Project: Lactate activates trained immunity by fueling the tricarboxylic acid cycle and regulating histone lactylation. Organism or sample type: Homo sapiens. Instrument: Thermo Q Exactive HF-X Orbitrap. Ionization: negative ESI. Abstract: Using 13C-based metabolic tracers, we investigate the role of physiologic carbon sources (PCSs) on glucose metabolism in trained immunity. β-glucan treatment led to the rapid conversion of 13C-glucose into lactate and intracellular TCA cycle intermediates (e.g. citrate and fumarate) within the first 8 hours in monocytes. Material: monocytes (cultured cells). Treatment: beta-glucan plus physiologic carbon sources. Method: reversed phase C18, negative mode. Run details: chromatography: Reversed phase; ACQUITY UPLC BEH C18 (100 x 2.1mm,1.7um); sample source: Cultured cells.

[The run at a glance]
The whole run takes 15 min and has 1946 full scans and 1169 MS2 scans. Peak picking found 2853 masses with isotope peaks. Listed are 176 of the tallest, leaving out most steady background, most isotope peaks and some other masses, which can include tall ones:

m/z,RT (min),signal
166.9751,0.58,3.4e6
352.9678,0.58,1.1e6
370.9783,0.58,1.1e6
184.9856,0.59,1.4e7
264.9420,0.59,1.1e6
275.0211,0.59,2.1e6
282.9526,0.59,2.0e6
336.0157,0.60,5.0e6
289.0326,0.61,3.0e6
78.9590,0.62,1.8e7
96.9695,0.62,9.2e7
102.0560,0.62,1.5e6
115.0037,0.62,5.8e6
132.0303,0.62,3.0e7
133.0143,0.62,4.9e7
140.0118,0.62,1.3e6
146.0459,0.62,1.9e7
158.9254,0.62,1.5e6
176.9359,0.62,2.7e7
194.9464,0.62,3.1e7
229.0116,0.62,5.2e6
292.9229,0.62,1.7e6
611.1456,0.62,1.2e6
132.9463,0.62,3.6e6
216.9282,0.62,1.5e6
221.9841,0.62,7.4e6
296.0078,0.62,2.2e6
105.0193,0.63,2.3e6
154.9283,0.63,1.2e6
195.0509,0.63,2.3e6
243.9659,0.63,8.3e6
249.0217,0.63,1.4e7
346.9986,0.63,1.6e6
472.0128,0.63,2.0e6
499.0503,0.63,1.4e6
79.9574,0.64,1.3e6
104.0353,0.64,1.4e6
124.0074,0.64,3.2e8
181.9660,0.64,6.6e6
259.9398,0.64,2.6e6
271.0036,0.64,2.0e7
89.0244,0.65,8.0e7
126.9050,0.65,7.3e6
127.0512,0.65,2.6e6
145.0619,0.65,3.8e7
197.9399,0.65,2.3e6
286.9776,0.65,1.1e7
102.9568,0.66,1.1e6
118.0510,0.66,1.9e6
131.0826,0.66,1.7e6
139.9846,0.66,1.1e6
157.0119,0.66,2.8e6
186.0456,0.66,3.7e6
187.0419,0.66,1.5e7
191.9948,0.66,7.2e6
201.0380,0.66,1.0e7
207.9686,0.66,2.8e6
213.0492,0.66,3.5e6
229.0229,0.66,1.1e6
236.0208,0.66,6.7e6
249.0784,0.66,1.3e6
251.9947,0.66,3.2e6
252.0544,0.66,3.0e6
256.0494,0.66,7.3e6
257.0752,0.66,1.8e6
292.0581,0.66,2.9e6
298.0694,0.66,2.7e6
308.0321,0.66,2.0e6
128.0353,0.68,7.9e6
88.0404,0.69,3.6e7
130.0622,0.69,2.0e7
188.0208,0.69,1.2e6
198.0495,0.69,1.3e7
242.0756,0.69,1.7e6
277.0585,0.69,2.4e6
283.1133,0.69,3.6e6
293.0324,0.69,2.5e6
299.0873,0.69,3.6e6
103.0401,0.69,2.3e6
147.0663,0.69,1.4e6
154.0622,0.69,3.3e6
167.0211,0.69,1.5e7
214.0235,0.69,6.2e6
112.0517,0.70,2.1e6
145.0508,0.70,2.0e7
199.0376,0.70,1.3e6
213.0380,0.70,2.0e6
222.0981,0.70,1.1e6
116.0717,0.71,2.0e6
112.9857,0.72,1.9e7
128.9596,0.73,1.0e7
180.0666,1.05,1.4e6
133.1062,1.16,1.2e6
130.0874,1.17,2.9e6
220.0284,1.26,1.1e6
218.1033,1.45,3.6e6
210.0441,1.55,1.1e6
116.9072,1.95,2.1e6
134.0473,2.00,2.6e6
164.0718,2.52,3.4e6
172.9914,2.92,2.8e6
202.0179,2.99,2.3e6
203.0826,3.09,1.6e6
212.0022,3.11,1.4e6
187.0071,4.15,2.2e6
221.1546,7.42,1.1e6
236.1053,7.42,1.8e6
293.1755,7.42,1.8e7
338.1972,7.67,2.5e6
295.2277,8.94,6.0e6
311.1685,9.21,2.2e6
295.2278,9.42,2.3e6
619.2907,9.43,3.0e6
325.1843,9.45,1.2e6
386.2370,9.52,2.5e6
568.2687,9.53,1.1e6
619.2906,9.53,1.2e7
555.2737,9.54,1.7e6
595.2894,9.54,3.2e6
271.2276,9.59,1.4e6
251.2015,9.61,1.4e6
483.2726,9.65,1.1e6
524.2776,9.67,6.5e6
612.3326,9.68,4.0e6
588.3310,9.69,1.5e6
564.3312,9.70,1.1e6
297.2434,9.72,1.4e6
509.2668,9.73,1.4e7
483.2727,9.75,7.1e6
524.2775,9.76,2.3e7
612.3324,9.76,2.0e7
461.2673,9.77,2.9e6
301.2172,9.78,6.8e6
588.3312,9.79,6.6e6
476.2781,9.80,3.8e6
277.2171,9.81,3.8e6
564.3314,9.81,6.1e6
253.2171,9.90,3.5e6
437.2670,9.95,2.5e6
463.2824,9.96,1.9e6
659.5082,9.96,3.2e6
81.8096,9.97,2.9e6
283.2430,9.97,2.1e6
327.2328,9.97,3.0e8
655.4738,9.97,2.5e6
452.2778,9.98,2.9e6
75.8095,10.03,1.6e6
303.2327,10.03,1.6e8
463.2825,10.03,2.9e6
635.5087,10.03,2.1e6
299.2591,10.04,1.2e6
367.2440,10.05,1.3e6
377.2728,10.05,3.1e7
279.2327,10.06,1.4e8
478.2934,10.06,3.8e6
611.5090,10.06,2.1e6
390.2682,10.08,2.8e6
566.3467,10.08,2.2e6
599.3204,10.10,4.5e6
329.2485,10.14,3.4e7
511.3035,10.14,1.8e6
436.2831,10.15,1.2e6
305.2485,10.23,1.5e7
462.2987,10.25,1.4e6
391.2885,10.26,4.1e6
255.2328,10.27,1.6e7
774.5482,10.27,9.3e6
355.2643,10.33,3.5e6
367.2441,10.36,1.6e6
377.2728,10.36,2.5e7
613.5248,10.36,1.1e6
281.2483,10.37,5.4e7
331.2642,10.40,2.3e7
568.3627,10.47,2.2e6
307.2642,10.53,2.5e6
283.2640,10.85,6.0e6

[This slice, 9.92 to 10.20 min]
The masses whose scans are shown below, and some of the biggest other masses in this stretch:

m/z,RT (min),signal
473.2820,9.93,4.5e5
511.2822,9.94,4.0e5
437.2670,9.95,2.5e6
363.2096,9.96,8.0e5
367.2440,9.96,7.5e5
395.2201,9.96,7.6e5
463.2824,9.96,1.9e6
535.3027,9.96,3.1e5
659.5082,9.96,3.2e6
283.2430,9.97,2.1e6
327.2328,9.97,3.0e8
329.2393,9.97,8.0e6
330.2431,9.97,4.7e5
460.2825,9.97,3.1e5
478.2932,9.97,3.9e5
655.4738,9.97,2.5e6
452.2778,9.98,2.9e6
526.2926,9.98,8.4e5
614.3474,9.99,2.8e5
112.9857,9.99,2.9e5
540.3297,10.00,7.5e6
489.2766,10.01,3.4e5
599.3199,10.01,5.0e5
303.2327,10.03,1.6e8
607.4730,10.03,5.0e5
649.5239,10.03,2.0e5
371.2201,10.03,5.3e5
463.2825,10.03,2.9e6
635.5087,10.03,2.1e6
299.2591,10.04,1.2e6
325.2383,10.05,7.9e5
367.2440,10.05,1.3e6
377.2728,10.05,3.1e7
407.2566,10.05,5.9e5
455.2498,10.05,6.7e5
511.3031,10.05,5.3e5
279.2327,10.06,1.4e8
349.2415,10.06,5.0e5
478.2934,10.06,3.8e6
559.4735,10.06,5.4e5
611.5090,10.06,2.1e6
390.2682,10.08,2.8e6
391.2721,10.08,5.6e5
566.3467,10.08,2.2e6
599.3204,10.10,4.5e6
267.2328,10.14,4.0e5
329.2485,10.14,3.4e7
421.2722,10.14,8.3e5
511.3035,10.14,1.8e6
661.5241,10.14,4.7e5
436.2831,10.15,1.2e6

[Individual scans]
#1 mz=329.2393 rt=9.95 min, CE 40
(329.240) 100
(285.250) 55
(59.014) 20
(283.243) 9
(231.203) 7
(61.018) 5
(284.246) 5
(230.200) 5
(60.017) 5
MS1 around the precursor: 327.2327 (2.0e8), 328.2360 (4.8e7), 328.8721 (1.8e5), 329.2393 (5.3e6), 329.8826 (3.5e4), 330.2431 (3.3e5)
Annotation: Mass differences fit CO2 to 285.250. Best ion formula, uncertain: C22H31O2-. What was isolated is the M+2 isotope of that ion.

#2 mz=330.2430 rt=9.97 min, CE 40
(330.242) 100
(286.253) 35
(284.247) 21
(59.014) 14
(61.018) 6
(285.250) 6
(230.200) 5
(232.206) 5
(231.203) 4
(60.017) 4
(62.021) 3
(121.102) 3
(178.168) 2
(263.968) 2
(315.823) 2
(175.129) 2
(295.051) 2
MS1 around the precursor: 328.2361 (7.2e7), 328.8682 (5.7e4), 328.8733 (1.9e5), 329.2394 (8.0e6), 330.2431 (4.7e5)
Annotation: Mass differences fit CO2 to 286.253.

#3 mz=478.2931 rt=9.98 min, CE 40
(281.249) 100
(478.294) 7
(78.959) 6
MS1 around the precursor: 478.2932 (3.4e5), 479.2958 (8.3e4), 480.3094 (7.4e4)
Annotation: Fragments: 281.249 C18H33O2-, 78.959 O3P-. Level 3: LPE 18:1 | C23H46NO7P | [M-H]-.

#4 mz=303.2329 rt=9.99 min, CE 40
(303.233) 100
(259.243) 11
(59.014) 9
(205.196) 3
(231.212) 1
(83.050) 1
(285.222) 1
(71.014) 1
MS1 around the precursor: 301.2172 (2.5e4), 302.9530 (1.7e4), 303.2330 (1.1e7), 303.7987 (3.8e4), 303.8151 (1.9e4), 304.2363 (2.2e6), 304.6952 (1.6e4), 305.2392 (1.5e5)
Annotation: Fragment formulas: 259.243 C19H31-, 205.196 C15H25-, 59.014 C2H3O2-. Lipid FA 20:4 (C20H32O2, [M-H]-), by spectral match. The chain is known only by its carbons and double bonds.

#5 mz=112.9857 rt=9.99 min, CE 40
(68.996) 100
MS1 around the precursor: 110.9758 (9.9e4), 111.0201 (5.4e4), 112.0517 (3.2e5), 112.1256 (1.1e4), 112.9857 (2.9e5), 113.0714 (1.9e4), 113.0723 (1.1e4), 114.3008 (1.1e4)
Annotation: Mass differences fit CO2 to 68.996. [M-H]- of C2HF3O2, probably Trifluoroacetic acid, O=C(O)C(F)(F)F. This scan alone may not settle the call.
Ranked candidates for C2HF3O2 [M-H]-:
76% Trifluoroacetic acid, O=C(O)C(F)(F)F
24% something else

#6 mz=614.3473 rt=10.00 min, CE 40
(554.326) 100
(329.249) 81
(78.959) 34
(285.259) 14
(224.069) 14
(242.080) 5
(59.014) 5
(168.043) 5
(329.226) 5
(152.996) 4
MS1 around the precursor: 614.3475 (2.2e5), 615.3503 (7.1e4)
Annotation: Peaks explained: 554.326 C29H49NO7P-, 329.249 C22H33O2-. Level 3: LPC 22:5 | C30H52NO7P | [M+HCOO]-.

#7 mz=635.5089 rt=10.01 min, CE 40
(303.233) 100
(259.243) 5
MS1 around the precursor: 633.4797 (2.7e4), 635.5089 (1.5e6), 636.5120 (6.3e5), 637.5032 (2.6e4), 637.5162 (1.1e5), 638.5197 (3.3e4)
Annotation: Ranked ion formulas (unconfirmed): C35H71O9- 0.58. Under C35H71O9-: peaks explained: 303.233 C20H31O2-, 259.243 C19H31-.

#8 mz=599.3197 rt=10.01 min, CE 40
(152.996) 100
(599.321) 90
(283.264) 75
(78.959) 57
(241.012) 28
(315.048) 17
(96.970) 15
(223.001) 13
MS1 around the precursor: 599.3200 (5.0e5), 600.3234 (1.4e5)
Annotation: Assigned ions: 283.264 C18H35O2-, 152.996 C3H6O5P-, 78.959 O3P-. LPI 18:0, C27H53O12P, [M-H]-; lysophosphatidylinositol by its class-specific fragments.

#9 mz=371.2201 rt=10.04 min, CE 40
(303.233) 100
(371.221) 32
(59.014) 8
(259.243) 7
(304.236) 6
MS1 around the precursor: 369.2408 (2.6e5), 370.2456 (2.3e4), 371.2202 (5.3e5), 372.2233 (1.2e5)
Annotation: Elutes with scan 4, and together they fit one molecule, C20H32O2, as [M-H]- there and [M-H+HCOONa]- here. Probably FA 20:4, C20H32O2, as [M-H+HCOONa]-. Another ion of the same compound would help confirm this.

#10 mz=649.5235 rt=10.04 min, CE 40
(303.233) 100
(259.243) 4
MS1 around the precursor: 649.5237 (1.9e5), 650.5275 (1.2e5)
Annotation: Ranked ion formulas (unconfirmed): C36H73O9- 0.22.

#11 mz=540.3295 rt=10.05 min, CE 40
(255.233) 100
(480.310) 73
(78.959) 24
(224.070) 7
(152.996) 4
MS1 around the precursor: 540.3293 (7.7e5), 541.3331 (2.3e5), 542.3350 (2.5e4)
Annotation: Assigned product ions: 480.310 C23H47NO7P-, 255.233 C16H31O2-. LPC 16:0, C24H50NO7P, [M+HCOO]-; lysophosphatidylcholine by its class-specific fragments.

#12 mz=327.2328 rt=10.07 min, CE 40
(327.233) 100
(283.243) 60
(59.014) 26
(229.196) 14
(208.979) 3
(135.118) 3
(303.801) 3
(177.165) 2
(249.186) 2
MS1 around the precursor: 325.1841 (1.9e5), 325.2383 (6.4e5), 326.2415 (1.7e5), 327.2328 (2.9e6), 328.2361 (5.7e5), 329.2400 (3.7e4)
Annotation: Fragments: 283.243 C21H31-, 249.186 C16H25O2-, 229.196 C17H25-, 177.165 C13H21-, 135.118 C10H15-, 59.014 C2H3O2-. Lipid FA 22:6 (C22H32O2, [M-H]-), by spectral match.

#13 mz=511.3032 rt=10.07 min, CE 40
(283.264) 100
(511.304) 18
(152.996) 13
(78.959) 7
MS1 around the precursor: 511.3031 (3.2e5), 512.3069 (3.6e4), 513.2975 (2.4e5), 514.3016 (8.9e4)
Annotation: Fragments: 283.264 C18H35O2-, 152.996 C3H6O5P-, 78.959 O3P-. Level 3: LPG 18:0 | C24H49O9P | [M-H]-.

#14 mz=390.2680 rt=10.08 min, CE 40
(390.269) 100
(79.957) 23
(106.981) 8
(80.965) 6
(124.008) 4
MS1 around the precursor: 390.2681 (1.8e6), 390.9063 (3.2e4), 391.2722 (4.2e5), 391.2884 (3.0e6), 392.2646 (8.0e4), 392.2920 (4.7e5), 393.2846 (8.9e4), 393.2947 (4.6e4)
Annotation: Assigned ions: 124.008 C2H6NO3S-, 106.981 C2H3O3S-, 80.965 HO3S-. [M-H]- of C20H41NO4S; a weak lead is Tau-C18:0, CCCCCCCCCCCCCCCCCC(=O)NCCS(=O)(=O)O or something close to it. Likely class: Fatty Acyls.

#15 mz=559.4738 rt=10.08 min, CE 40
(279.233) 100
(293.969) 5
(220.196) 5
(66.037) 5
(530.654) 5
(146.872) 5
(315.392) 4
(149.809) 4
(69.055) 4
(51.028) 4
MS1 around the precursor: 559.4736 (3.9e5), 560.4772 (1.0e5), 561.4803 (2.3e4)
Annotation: Best ion formula, uncertain: C36H63O4-.

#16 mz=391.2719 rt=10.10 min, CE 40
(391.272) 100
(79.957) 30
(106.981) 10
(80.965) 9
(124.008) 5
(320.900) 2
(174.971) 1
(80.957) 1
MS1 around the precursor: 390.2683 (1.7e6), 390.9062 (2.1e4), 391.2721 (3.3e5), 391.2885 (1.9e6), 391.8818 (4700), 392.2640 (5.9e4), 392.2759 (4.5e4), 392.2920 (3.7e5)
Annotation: [M-H]- of C20H41NO4S; a weak lead is Tau-C18:0, CCCCCCCCCCCCCCCCCC(=O)NCCS(=O)(=O)O or something close to it. What was isolated is the M+1 isotope of that ion. The spectrum may be mixed.

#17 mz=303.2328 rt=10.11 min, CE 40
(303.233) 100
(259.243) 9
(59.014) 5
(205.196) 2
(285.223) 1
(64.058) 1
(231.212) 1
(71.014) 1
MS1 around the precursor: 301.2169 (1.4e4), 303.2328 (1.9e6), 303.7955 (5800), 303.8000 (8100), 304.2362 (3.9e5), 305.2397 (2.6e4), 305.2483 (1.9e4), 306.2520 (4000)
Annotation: Fragments: 285.223 C20H29O-, 259.243 C19H31-, 205.196 C15H25-, 59.014 C2H3O2-. FA 20:4, C20H32O2, [M-H]- (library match).

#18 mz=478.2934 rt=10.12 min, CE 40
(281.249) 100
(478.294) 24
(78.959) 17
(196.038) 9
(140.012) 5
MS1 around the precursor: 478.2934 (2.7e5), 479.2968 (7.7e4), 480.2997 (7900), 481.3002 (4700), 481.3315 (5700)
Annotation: Assigned ions: 281.249 C18H33O2-, 196.038 C5H11NO5P-, 140.012 C2H7NO4P-, 78.959 O3P-. [M-H]- of LPE 18:1, C23H46NO7P (rule-based lipid annotation).

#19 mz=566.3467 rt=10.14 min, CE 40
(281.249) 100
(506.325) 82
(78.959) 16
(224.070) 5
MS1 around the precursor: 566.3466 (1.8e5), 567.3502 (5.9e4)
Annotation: Fragments are those of a lysophosphatidylcholine. Mass fits LPC 18:1, C26H52NO7P, as [M+HCOO]-. Double-bond position and branching are not determined.

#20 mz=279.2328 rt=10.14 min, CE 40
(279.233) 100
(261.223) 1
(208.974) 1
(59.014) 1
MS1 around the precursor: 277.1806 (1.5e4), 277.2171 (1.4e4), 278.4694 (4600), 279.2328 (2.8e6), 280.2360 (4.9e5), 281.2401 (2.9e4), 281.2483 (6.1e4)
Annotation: Fragment formulas: 261.223 C18H29O-, 59.014 C2H3O2-. The ion is C18H31O2-. May be an in-source fragment.

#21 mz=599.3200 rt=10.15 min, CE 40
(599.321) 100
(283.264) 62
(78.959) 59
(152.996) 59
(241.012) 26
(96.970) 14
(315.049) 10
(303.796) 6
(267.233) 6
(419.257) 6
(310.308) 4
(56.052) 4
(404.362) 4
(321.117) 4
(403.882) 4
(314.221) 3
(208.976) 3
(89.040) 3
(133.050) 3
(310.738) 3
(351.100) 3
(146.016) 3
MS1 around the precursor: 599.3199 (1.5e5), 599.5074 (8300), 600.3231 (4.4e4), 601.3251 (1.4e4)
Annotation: Peaks explained: 283.264 C18H35O2-, 152.996 C3H6O5P-, 78.959 O3P-. [M-H]- of LPI 18:0, C27H53O12P (rule-based lipid annotation).

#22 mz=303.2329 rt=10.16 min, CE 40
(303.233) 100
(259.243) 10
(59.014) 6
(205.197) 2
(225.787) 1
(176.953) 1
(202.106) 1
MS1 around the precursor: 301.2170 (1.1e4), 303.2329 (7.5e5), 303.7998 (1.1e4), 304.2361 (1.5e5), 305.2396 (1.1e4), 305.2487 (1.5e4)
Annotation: Ion C20H31O2-, likely [M-H]- of C20H32O2; structure open.

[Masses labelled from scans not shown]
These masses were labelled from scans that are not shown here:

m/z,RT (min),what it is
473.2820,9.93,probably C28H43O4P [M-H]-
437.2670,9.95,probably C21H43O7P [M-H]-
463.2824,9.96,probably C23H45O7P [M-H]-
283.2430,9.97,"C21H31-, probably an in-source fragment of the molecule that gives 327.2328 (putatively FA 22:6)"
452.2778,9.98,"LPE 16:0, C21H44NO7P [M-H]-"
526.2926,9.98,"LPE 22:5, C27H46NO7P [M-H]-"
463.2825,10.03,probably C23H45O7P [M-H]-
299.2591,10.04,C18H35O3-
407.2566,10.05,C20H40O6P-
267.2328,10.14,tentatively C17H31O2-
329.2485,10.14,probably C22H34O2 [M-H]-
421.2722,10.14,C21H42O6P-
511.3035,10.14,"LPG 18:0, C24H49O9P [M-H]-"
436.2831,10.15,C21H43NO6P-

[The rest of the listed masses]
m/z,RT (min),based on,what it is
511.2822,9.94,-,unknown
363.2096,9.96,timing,probably [M+Cl]- of the molecule that gives 327.2328 (putatively FA 22:6)
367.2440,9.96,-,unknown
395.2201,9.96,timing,probably [M-H+HCOONa]- of the molecule that gives 327.2328 (putatively FA 22:6)
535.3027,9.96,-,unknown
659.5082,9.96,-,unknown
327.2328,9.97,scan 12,"putatively FA 22:6, C22H32O2 [M-H]-"
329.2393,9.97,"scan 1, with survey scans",probably an isotope peak of 327.2328
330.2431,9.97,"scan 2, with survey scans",probably an isotope peak of 327.2328
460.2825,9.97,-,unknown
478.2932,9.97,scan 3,"LPE 18:1, C23H46NO7P [M-H]-"
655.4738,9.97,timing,probably [2M-H]- of the molecule that gives 327.2328 (putatively FA 22:6)
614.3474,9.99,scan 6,"LPC 22:5, C30H52NO7P [M+HCOO]-"
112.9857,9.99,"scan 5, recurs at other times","likely Trifluoroacetic acid, C2HF3O2 [M-H]-, usually a lab contaminant (perhaps background, or a peak's tail)"
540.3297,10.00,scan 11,"LPC 16:0, C24H50NO7P [M+HCOO]-"
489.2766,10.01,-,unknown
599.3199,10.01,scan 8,"LPI 18:0, C27H53O12P [M-H]-"
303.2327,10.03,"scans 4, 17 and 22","putatively FA 20:4, C20H32O2 [M-H]-"
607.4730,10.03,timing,probably [2M-H]- of the molecule that gives 303.2327 (putatively FA 20:4)
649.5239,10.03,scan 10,unknown
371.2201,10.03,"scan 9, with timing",probably [M-H+HCOONa]- of the molecule that gives 303.2327 (putatively FA 20:4)
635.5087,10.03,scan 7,unknown
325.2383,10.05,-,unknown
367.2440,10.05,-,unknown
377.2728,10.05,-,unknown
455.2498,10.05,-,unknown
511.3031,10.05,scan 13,"LPG 18:0, C24H49O9P [M-H]-"
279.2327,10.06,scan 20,C18H31O2-
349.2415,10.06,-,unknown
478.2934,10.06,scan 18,"LPE 18:1, C23H46NO7P [M-H]-"
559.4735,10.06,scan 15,tentatively C36H63O4-
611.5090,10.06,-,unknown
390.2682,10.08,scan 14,"tentatively Tau-C18:0 or an isomer, C20H41NO4S [M-H]-"
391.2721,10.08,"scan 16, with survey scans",probably an isotope peak of 390.2682
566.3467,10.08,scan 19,"LPC 18:1, C26H52NO7P [M+HCOO]-"
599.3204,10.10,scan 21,"LPI 18:0, C27H53O12P [M-H]-"
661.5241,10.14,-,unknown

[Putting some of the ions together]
- At 9.97 min, 5 masses probably come from one molecule, putatively FA 22:6 (C22H32O2): 327.2328 [M-H]-, 363.2096 [M+Cl]-, 395.2201 [M-H+HCOONa]-, 655.4738 [2M-H]- and 283.2430 fragment.
- At 10.03 min, 3 masses probably come from one molecule, putatively FA 20:4 (C20H32O2): 303.2327 [M-H]-, 371.2201 [M-H+HCOONa]- and 607.4730 [2M-H]-.